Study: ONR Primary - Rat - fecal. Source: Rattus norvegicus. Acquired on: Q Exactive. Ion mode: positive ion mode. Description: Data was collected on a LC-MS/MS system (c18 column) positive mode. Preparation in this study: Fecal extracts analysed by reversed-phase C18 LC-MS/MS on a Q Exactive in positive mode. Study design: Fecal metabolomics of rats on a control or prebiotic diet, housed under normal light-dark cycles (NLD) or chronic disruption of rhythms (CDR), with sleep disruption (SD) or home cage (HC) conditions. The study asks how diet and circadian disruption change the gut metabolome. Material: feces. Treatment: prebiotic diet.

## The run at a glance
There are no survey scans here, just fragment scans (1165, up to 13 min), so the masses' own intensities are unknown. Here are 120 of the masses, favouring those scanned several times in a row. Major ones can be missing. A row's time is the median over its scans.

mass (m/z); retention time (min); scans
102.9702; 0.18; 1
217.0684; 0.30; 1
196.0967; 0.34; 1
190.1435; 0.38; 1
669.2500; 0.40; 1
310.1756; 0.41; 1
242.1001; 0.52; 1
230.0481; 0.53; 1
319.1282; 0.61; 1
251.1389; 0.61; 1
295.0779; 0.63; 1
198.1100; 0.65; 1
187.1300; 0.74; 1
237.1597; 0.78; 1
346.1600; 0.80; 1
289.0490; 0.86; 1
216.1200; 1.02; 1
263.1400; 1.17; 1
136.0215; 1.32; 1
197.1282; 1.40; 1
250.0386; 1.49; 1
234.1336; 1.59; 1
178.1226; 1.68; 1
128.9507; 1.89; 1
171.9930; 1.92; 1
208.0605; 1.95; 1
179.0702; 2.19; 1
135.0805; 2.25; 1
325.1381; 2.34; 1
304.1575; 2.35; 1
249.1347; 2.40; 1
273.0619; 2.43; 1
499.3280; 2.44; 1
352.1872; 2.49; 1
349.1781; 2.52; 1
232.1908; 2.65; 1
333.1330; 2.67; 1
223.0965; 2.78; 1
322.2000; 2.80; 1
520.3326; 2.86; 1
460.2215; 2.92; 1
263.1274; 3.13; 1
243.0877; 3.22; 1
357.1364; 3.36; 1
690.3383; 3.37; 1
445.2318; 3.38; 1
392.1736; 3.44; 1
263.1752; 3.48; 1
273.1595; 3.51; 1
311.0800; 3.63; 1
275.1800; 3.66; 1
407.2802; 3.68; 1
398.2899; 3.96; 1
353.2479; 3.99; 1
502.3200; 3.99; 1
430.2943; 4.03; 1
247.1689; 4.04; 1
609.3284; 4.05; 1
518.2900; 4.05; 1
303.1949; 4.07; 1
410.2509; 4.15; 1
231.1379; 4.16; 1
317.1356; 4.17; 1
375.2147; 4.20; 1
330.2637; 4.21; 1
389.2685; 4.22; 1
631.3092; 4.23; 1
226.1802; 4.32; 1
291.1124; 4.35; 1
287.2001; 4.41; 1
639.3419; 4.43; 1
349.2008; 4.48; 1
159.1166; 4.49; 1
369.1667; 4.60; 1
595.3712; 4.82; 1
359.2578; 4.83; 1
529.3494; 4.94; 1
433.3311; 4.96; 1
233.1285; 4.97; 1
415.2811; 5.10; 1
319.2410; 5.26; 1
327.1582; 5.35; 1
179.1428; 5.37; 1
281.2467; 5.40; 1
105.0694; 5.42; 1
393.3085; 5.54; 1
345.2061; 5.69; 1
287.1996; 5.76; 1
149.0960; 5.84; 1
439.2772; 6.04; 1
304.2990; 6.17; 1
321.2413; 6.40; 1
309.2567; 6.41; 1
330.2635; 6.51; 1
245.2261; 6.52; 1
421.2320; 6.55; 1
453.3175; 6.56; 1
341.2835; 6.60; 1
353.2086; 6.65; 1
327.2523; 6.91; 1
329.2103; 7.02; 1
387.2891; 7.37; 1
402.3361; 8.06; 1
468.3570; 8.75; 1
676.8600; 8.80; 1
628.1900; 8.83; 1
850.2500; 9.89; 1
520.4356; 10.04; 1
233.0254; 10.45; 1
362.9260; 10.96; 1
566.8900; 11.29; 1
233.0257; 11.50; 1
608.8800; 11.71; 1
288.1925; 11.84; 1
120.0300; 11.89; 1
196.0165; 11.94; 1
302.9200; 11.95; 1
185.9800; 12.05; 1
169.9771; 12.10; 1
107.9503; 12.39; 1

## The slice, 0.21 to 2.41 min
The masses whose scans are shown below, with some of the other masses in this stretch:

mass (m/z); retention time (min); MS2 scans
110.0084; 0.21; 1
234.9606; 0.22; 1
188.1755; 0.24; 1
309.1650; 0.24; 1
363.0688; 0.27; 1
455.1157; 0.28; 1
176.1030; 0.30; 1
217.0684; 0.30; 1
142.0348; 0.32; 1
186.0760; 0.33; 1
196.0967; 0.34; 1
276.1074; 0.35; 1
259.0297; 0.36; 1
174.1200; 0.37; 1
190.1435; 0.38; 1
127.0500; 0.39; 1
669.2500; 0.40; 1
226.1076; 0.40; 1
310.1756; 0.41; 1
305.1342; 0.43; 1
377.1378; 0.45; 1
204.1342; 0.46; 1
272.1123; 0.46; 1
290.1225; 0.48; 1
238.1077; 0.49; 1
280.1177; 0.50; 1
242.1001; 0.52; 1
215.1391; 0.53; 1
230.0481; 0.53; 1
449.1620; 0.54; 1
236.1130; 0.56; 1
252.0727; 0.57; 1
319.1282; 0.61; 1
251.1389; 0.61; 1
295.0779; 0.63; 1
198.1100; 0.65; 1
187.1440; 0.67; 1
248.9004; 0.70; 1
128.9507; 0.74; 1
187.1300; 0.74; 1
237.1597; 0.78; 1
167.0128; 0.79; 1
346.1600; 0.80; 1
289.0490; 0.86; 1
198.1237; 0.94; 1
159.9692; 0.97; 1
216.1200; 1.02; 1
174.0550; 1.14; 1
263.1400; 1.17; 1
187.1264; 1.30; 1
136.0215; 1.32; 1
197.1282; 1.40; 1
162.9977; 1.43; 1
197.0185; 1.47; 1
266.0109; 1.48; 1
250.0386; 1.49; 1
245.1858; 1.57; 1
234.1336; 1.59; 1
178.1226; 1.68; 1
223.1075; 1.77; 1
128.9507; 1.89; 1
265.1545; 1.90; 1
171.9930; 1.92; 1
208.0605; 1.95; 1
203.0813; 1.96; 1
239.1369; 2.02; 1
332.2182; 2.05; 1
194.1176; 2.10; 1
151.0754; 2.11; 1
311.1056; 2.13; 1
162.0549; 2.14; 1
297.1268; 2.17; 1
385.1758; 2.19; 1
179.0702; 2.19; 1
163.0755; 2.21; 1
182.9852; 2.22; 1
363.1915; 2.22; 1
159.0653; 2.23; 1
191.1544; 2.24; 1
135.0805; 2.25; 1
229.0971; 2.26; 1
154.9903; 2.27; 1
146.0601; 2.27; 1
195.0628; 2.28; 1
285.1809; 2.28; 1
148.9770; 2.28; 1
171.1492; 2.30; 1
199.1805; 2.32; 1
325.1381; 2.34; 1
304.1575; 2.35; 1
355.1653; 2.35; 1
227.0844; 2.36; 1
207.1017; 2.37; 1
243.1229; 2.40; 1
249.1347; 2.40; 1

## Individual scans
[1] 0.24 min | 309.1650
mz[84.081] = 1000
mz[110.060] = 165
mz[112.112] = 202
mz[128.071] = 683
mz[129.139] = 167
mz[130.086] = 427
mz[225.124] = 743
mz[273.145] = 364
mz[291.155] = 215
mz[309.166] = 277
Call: Formula C12H24N2O7, ion [M+H]+. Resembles fructosyl-lysine (NC(CCCCNCC(=O)C(O)C(O)C(O)CO)C(=O)O) but not peak for peak; possibly an isomer.
Assigned peaks: 309.166: C12H25N2O7+ precursor; 291.155: C12H23N2O6+ loss of H2O; 273.145: C12H21N2O5+ loss of 2 H2O; 225.124: C11H17N2O3+; 130.086: C6H12NO2+ loss of C6H13NO5; 128.071: C6H10NO2+ loss of C6H15NO5; 110.060: C6H8NO+; 84.081: C5H10N+

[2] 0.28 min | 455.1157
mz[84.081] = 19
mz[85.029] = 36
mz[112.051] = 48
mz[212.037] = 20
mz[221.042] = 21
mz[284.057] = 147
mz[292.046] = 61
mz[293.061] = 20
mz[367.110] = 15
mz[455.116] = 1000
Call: Fragments with one fitting formula: 112.051 C4H6N3O+, 85.029 C4H5O2+, 84.081 C5H10N+. No confident formula. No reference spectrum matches.

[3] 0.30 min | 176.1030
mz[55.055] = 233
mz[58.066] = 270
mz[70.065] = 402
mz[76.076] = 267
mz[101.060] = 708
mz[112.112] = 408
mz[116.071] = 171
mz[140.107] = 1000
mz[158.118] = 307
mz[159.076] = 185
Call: Ion C6H14N3O3+, likely [M+H]+ of C6H13N3O3; structure open.
Possible structures for C6H13N3O3 [M+H]+ (probability): Citrulline, NC(=O)NCCCC(N)C(=O)O: 0.29; 5-Guanidino-2-hydroxypentanoic acid, N=C(N)NCCCC(O)C(=O)O: 0.11; other: 0.60
Assigned peaks: 159.076: C6H11N2O3+ loss of NH3; 116.071: C5H10NO2+ loss of CH4N2O; 101.060: C5H9O2+ loss of CH5N3O; 76.076: C3H10NO+ loss of C3H4N2O2; 70.065: C4H8N+ loss of C2H6N2O3; 58.066: C3H8N+ loss of C3H6N2O3; 55.055: C4H7+ loss of C2H7N3O3

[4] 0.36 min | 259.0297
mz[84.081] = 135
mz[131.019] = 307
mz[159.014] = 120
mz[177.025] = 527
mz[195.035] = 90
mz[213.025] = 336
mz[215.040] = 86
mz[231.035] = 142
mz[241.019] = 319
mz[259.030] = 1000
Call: Level 4: C10H12ClN2O2S+.
Assigned peaks: 259.030: C10H12ClN2O2S+ precursor; 241.019: C10H10ClN2OS+ loss of H2O; 231.035: C9H12ClN2OS+ loss of CO; 215.040: C9H12ClN2S+ loss of CO2; 213.025: C9H10ClN2S+ loss of CH2O2; 177.025: C6H10ClN2S+ loss of C4H2O2; 159.014: C9H5NS+•; 84.081: C5H10N+ loss of C5H2ClNO2S

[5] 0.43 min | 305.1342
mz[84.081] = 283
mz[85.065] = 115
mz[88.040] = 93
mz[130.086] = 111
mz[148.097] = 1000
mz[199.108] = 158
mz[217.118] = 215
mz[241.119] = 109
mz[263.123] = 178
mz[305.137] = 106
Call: Ion C12H21N2O7+, likely [M+H]+ of C12H20N2O7; structure open.
Assigned peaks: 305.137: C12H21N2O7+ precursor; 263.123: C10H19N2O6+ loss of C2H2O; 241.119: C11H17N2O4+ loss of CH2O2 + H2O; 217.118: C9H17N2O4+ loss of C3H4O3; 199.108: C9H15N2O3+ loss of C3H6O4; 148.097: C6H14NO3+ loss of C6H7NO4; 130.086: C6H12NO2+ loss of C6H9NO5; 88.040: C3H6NO2+; 85.065: C5H9O+; 84.081: C5H10N+

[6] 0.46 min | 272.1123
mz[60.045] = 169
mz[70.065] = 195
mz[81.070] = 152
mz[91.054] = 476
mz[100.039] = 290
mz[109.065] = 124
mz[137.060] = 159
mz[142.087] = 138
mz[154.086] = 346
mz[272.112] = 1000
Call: Ion formula probably C12H18NO6+.
Assigned peaks: 272.112: C12H18NO6+ precursor; 154.086: C8H12NO2+ loss of C4H6O4; 142.087: C7H12NO2+ loss of C5H6O4; 137.060: C8H9O2+ loss of C4H9NO4; 109.065: C7H9O+ loss of C5H9NO5; 100.039: C4H6NO2+ loss of C8H12O4; 91.054: C7H7+ loss of C5H11NO6; 81.070: C6H9+ loss of C6H9NO6; 70.065: C4H8N+; 60.045: C2H6NO+

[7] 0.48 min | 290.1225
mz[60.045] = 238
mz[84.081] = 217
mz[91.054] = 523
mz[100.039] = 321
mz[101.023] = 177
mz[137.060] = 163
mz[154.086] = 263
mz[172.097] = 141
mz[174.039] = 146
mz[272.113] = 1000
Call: Ion C12H20NO7+, likely [M+H]+ of C12H19NO7; structure open.
Assigned peaks: 272.113: C12H18NO6+ loss of H2O; 174.039: C6H8NO5+ loss of C6H12O2; 172.097: C8H14NO3+ loss of C4H6O4; 154.086: C8H12NO2+ loss of C4H8O5; 137.060: C8H9O2+ loss of C4H11NO5; 101.023: C4H5O3+ loss of C8H15NO4; 100.039: C4H6NO2+ loss of C8H14O5; 91.054: C7H7+ loss of C5H13NO7; 84.081: C5H10N+; 60.045: C2H6NO+

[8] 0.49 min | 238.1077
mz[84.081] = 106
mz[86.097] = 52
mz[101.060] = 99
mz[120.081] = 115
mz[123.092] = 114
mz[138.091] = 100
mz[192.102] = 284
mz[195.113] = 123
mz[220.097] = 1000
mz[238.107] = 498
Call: Ion C12H16NO4+, likely [M+H]+ of C12H15NO4; structure open.
Assigned peaks: 238.107: C12H16NO4+ precursor; 220.097: C12H14NO3+ loss of H2O; 192.102: C11H14NO2+ loss of CH2O2; 138.091: C8H12NO+ loss of C4H4O3; 120.081: C8H10N+ loss of C4H6O4; 101.060: C5H9O2+ loss of C7H7NO2; 86.097: C5H12N+ loss of C7H4O4; 84.081: C5H10N+ loss of C7H6O4

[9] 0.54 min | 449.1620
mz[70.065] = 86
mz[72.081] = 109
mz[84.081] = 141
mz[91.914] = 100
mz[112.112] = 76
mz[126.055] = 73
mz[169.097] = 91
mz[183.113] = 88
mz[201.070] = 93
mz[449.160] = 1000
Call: Ion formula probably C26H26ClN2O3+.
Possible structures for C26H25ClN2O3 [M+H]+ (probability): CCN1CCC(Oc2ccc(-c3nc4ccc(Oc5ccc(Cl)cc5)cc4o3)cc2)CC1: 0.10; Clc1ccc(Oc2ccc3nc(-c4ccc(OCCCN5CCCC5)cc4)oc3c2)cc1: 0.08; Clc1ccc(Oc2ccc3nc(-c4cccc(OCCCN5CCCC5)c4)oc3c2)cc1: 0.04; other: 0.78
Assigned peaks: 449.160: C26H26ClN2O3+ precursor; 201.070: C16H9+; 183.113: C9H15N2O2+; 169.097: C8H13N2O2+; 126.055: C6H8NO2+; 112.112: C7H14N+; 84.081: C5H10N+; 72.081: C4H10N+; 70.065: C4H8N+

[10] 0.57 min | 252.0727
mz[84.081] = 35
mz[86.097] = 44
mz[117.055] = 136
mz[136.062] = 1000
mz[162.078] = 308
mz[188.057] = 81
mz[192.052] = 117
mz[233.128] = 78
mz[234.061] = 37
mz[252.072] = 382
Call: Ion C9H10N5O4+, likely [M+H]+ of C9H9N5O4; structure open.
Possible structures for C9H9N5O4 [M+H]+ (probability): 2-(6-aminopurin-9-yl)butanedioic acid, Nc1ncnc2c1ncn2C(CC(=O)O)C(=O)O: 0.43; 2-(9H-purin-6-ylamino)butanedioic acid, O=C(O)CC(Nc1ncnc2[nH]cnc12)C(=O)O: 0.33; other: 0.24
Assigned peaks: 252.072: C9H10N5O4+ precursor; 192.052: C7H6N5O2+ loss of C2H4O2; 188.057: C8H6N5O+ loss of CH2O2 + H2O; 162.078: C7H8N5+ loss of C2H2O4; 136.062: C5H6N5+ loss of C4H4O4

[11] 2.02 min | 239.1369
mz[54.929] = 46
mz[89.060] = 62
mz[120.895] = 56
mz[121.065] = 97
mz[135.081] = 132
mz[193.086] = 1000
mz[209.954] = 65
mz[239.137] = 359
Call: Ion formula probably C10H20N2NaO3+. Another ion of the same compound would help confirm this. Much of the strong signal is not assigned to this ion.

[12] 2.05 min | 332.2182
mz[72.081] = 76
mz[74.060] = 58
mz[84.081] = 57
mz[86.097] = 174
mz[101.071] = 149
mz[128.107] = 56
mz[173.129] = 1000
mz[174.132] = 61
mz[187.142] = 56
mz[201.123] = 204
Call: Ion C15H30N3O5+, likely [M+H]+ of C15H29N3O5; structure open.
Possible structures for C15H29N3O5 [M+H]+ (probability): Thr-Val-Leu, CC(C)CC(NC(=O)C(NC(=O)C(N)C(C)O)C(C)C)C(=O)O: 0.21; Thr-Val-Ile, CCC(C)C(NC(=O)C(NC(=O)C(N)C(C)O)C(C)C)C(=O)O: 0.09; other: 0.70
Assigned peaks: 201.123: C9H17N2O3+ loss of C6H13NO2; 173.129: C8H17N2O2+ loss of C7H13NO3; 128.107: C7H14NO+; 101.071: C4H9N2O+; 86.097: C5H12N+; 84.081: C5H10N+; 74.060: C3H8NO+; 72.081: C4H10N+

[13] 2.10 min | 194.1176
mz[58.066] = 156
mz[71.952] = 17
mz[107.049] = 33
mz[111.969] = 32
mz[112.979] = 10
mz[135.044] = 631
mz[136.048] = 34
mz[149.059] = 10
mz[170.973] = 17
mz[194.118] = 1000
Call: Tentatively (4-carboxyphenyl)methyl-trimethylazanium, C[N+](C)(C)Cc1ccc(C(=O)O)cc1 or a related isomer (C11H16NO2, [M]+).
Possible structures for C11H16NO2 [M]+ (probability): (4-carboxyphenyl)methyl-trimethylazanium, C[N+](C)(C)Cc1ccc(C(=O)O)cc1: 0.48; (3-carboxyphenyl)methyl-trimethylazanium, C[N+](C)(C)Cc1cccc(C(=O)O)c1: 0.06; other: 0.46
Assigned peaks: 194.118: C11H16NO2+ precursor; 135.044: C8H7O2+ loss of C3H9N; 107.049: C7H7O+ loss of C4H9NO; 58.066: C3H8N+ loss of C8H8O2

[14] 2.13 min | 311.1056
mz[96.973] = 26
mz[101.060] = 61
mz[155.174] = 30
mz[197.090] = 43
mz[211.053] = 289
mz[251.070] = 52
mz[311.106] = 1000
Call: Fragments with one fitting formula: 101.060 C5H9O2+. Ranked ion formulas (unconfirmed): C14H19N2O4S+, score 0.11. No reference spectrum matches.

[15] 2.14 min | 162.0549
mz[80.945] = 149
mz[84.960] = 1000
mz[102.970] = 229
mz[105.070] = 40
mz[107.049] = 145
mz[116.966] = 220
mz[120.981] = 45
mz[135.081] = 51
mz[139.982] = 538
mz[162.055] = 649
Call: Probably not a sample metabolite as such: magnesium adduct ion, MgC3H12N3OS+.

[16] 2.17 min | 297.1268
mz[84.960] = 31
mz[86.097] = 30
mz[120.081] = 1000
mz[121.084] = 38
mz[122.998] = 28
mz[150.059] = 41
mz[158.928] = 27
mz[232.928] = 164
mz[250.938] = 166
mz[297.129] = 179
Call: [M+H]+ of C14H20N2O3S; probably H-Phe-Met-OH, CSCCC(NC(=O)C(N)Cc1ccccc1)C(=O)O or a near isomer. Likely class: Carboxylic acids and derivatives.
Assigned peaks: 297.129: C14H21N2O3S+ precursor; 150.059: C5H12NO2S+ loss of C9H9NO; 120.081: C8H10N+ loss of C6H11NO3S

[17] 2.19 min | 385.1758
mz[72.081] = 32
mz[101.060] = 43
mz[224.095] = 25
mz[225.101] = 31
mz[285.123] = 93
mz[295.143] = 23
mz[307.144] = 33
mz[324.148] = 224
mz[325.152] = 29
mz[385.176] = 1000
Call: Ranked ion formulas (unconfirmed): C21H25N2O5+, score 0.86. Top candidate: [M+H]+ of C21H24N2O5. Assuming C21H25N2O5+: peaks explained: 307.144 C19H19N2O2+, 295.143 C18H19N2O2+, 285.123 C16H17N2O3+, 225.101 C14H13N2O+, 101.060 C5H9O2+, 72.081 C4H10N+. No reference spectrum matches.

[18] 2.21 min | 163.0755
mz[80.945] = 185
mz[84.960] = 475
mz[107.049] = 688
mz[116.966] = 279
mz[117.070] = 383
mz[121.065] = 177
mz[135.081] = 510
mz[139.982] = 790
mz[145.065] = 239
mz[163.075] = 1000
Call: Composition C10H11O2+; not identified further.
Assigned peaks: 163.075: C10H11O2+ precursor; 145.065: C10H9O+ loss of H2O; 135.081: C9H11O+ loss of CO; 121.065: C8H9O+ loss of C2H2O; 117.070: C9H9+ loss of CH2O2; 107.049: C7H7O+ loss of C3H4O

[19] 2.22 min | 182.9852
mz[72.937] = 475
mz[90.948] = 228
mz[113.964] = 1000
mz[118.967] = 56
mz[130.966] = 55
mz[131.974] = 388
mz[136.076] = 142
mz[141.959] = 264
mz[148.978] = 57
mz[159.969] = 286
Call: Likely inorganic or metal-containing ion.

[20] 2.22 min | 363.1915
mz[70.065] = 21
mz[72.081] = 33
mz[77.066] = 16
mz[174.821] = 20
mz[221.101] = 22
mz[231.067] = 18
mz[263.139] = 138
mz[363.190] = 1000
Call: Ion C19H27N2O5+, likely [M+H]+ of C19H26N2O5; structure open.
Possible structures for C19H26N2O5 [M+H]+ (probability): CC(C)(C)OC(=O)N1CCCC1C(=O)NC(Cc1ccccc1)C(=O)O: 0.38; CC(C)(C)OC(=O)NC(Cc1ccccc1)C(=O)N1CCCC1C(=O)O: 0.19; other: 0.43
Assigned peaks: 363.190: C19H27N2O5+ precursor; 263.139: C14H19N2O3+ loss of C5H8O2; 72.081: C4H10N+; 70.065: C4H8N+

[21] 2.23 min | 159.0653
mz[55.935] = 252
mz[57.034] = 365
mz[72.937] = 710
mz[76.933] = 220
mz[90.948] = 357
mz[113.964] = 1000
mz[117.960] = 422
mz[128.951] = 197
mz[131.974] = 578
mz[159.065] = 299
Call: Ion formula probably C7H11O4+. The call may need more than this one scan. Much of the strong signal is not assigned to this ion.

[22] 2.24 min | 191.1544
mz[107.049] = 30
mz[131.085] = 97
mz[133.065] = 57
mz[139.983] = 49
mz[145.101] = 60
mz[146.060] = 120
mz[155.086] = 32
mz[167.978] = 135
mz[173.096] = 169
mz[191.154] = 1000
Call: Ion formula probably C12H19N2+. Another ion of the same compound would help confirm this.

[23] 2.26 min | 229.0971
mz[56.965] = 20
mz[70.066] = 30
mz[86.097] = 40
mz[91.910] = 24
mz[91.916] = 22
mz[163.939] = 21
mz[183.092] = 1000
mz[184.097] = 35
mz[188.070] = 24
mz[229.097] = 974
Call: Ion formula probably C13H13N2O2+.
Possible structures for C13H12N2O2 [M+H]+ (probability): CC1=NC(C(=O)O)Cc2c1[nH]c1ccccc21: 0.32; other: 0.68
Assigned peaks: 229.097: C13H13N2O2+ precursor; 183.092: C12H11N2+ loss of CH2O2

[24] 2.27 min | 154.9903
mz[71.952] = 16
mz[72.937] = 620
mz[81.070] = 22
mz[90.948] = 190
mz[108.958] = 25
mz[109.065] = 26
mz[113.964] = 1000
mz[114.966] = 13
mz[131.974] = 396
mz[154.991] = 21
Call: Likely inorganic or metal-containing ion.

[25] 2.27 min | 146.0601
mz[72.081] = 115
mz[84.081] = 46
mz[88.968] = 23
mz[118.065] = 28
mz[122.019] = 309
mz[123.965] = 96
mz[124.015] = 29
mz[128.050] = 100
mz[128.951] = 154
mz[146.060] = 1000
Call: Composition C9H8NO+; not identified further.

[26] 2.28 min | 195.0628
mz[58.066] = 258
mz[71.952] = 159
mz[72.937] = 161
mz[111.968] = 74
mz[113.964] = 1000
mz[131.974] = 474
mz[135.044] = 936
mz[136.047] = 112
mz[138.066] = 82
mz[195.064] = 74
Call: Fragments with one fitting formula: 138.066 C6H8N3O+, 58.066 C3H8N+. No confident formula. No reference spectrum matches.

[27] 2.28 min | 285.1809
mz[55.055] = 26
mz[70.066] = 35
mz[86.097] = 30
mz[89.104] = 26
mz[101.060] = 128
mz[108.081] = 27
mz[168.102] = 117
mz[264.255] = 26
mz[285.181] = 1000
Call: Ion formula probably C14H25N2O4+. The call may need more than this one scan.
Assigned peaks: 285.181: C14H25N2O4+ precursor; 168.102: C9H14NO2+ loss of C5H11NO2; 108.081: C7H10N+ loss of C7H15NO4; 101.060: C5H9O2+ loss of C9H16N2O2; 86.097: C5H12N+ loss of C9H13NO4; 70.066: C4H8N+; 55.055: C4H7+

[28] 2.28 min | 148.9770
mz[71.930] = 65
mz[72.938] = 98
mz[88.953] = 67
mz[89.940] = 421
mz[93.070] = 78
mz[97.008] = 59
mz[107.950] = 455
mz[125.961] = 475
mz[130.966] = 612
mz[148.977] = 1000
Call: Likely inorganic or metal-containing ion.

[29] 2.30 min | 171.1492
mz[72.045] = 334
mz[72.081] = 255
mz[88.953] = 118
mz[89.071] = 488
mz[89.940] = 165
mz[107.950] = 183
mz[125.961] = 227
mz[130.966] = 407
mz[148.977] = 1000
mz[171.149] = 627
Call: Ion formula probably C9H19N2O+. Much of the strong signal is not assigned to this ion.

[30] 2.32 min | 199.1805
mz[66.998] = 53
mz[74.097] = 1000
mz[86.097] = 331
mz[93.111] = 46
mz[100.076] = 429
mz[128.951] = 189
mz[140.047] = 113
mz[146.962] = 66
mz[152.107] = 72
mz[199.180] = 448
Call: Ion C11H23N2O+, likely [M+H]+ of C11H22N2O; structure open.
Possible structures for C11H22N2O [M+H]+ (probability): 3-cyclohexyl-1,1-diethylurea, CCN(CC)C(=O)NC1CCCCC1: 0.20; other: 0.80
Assigned peaks: 199.180: C11H23N2O+ precursor; 100.076: C5H10NO+ loss of C6H13N; 86.097: C5H12N+ loss of C6H11NO; 74.097: C4H12N+ loss of C7H11NO

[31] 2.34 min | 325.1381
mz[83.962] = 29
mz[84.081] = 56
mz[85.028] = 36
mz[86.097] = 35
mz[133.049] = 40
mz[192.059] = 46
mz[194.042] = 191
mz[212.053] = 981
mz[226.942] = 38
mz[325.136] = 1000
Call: Ion C13H22N2NaO6+, likely [M+Na]+ of C13H22N2O6; structure open.
Assigned peaks: 325.136: C13H22N2NaO6+ precursor; 212.053: C7H11NNaO5+ loss of C6H11NO; 194.042: C7H9NNaO4+ loss of C6H13NO2; 133.049: C5H9O4+ loss of C8H13N2NaO2; 84.081: C5H10N+

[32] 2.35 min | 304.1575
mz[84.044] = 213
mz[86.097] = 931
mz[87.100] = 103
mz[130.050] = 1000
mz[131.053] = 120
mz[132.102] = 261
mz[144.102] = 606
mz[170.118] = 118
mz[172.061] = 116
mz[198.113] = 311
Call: Ranked ion formulas (unconfirmed): C14H26NO4S+, score 0.73. Top candidate: [M+H]+ of C14H25NO4S. Assuming C14H26NO4S+: assigned product ions: 198.113 C10H16NO3+, 172.061 C7H10NO4+, 170.118 C9H16NO2+, 144.102 C7H14NO2+, 132.102 C6H14NO2+, 130.050 C5H8NO3+, 86.097 C5H12N+, 84.044 C4H6NO+. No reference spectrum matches.

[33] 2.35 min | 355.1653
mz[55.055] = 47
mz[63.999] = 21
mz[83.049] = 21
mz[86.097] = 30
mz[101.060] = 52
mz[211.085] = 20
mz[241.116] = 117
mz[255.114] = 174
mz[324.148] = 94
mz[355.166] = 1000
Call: Ion formula probably C20H23N2O4+.
Assigned peaks: 355.166: C20H23N2O4+ precursor; 324.148: C19H20N2O3+•; 255.114: C15H15N2O2+ loss of C5H8O2; 101.060: C5H9O2+; 86.097: C5H12N+; 83.049: C5H7O+; 55.055: C4H7+

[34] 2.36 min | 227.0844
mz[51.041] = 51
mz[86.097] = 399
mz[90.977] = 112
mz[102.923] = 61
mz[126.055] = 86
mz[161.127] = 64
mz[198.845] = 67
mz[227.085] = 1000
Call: Ion C10H15N2O2S+, likely [M+H]+ of C10H14N2O2S; structure open. A better scan would help confirm this.
Assigned peaks: 227.085: C10H15N2O2S+ precursor; 126.055: C6H8NO2+ loss of C4H7NS; 86.097: C5H12N+ loss of C5H3NO2S

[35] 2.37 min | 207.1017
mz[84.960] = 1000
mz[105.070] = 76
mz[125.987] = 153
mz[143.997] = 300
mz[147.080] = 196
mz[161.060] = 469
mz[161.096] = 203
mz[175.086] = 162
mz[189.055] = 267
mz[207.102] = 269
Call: Probably not a sample metabolite as such: calcium adduct ion, CaC6H19N2O3+.

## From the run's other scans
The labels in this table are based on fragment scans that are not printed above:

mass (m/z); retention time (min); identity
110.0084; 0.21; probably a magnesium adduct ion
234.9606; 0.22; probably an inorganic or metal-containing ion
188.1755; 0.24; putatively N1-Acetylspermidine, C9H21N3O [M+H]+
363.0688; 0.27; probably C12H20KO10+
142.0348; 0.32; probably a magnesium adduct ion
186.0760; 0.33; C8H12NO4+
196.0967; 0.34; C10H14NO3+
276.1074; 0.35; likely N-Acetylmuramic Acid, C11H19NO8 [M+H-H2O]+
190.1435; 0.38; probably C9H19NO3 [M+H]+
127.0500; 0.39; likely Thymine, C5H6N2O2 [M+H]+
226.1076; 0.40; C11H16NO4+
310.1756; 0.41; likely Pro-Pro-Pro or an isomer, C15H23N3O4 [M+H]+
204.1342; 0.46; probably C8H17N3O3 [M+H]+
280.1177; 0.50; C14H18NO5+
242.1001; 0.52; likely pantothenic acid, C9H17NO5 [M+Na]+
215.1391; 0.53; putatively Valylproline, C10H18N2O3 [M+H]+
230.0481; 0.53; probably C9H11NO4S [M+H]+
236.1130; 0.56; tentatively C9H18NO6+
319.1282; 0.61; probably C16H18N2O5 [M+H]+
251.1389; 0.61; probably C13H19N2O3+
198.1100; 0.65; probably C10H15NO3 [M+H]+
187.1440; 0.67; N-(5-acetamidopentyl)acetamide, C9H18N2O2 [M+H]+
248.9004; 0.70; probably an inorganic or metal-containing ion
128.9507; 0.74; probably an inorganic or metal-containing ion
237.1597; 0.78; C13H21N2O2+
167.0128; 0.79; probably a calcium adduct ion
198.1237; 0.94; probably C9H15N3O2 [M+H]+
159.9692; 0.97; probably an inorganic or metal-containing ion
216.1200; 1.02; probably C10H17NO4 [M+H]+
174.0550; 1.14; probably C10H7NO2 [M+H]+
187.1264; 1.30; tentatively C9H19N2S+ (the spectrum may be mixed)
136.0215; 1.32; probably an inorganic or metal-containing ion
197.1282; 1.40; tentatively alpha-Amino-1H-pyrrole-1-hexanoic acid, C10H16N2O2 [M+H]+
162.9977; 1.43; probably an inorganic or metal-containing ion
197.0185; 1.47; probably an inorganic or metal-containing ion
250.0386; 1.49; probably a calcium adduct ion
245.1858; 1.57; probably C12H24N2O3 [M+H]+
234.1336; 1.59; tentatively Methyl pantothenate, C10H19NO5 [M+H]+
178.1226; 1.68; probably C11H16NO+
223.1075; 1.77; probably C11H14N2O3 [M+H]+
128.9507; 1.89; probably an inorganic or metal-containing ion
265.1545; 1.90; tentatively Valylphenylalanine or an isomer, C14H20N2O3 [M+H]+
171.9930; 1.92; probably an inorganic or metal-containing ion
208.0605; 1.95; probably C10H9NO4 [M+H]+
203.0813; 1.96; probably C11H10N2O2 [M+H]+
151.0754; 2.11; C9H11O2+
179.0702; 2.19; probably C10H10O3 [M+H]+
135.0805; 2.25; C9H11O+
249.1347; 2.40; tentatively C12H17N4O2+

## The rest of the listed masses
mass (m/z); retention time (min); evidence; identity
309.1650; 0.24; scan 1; tentatively fructosyl-lysine or an isomer, C12H24N2O7 [M+H]+
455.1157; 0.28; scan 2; not assigned
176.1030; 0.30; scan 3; probably C6H13N3O3 [M+H]+
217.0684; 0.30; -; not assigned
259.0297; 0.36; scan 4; C10H12ClN2O2S+
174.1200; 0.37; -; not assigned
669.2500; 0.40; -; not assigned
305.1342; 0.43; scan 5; probably C12H20N2O7 [M+H]+
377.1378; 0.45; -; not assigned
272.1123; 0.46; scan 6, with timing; probably [M+H-H2O]+ of the molecule that gives 290.1225 (C12H19NO7)
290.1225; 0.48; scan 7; probably C12H19NO7 [M+H]+
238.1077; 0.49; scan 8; probably C12H15NO4 [M+H]+
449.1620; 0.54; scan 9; tentatively C26H26ClN2O3+
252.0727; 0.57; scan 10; probably C9H9N5O4 [M+H]+
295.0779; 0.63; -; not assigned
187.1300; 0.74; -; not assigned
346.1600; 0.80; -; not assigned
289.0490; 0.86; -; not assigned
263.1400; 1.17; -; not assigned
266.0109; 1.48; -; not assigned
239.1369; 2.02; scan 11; tentatively C10H20N2NaO3+ (the spectrum may be mixed)
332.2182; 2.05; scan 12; probably C15H29N3O5 [M+H]+
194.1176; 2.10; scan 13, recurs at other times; tentatively (4-carboxyphenyl)methyl-trimethylazanium or an isomer, C11H16NO2 [M]+, usually a lab contaminant (perhaps background, or a peak's tail)
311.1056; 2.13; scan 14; not assigned
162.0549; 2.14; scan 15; probably a magnesium adduct ion
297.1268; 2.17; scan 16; likely H-Phe-Met-OH or an isomer, C14H20N2O3S [M+H]+
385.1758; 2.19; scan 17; not assigned
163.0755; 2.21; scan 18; C10H11O2+
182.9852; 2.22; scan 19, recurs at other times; probably an inorganic or metal-containing ion (perhaps background, or a peak's tail)
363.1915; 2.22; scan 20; probably C19H26N2O5 [M+H]+
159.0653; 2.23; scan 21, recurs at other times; tentatively C7H11O4+ (the spectrum may be mixed) (perhaps background, or a peak's tail)
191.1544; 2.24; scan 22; tentatively C12H19N2+
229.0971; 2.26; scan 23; tentatively C13H13N2O2+
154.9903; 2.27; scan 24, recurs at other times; probably an inorganic or metal-containing ion (perhaps background, or a peak's tail)
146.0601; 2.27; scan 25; probably C9H8NO+
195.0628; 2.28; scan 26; not assigned
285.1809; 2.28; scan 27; tentatively C14H25N2O4+
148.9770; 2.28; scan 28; probably an inorganic or metal-containing ion
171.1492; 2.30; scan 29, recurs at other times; tentatively C9H19N2O+ (the spectrum may be mixed) (perhaps background, or a peak's tail)
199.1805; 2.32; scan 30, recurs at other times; probably C11H22N2O [M+H]+ (perhaps background, or a peak's tail)
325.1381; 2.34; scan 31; probably C13H22N2O6 [M+Na]+
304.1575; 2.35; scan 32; not assigned
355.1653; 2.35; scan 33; tentatively C20H23N2O4+
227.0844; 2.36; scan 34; probably C10H14N2O2S [M+H]+
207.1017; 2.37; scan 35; probably a calcium adduct ion
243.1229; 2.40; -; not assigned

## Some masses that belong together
- At 0.48 min, 2 masses probably come from one molecule, C12H19NO7: 290.1225 [M+H]+ and 272.1123 [M+H-H2O]+.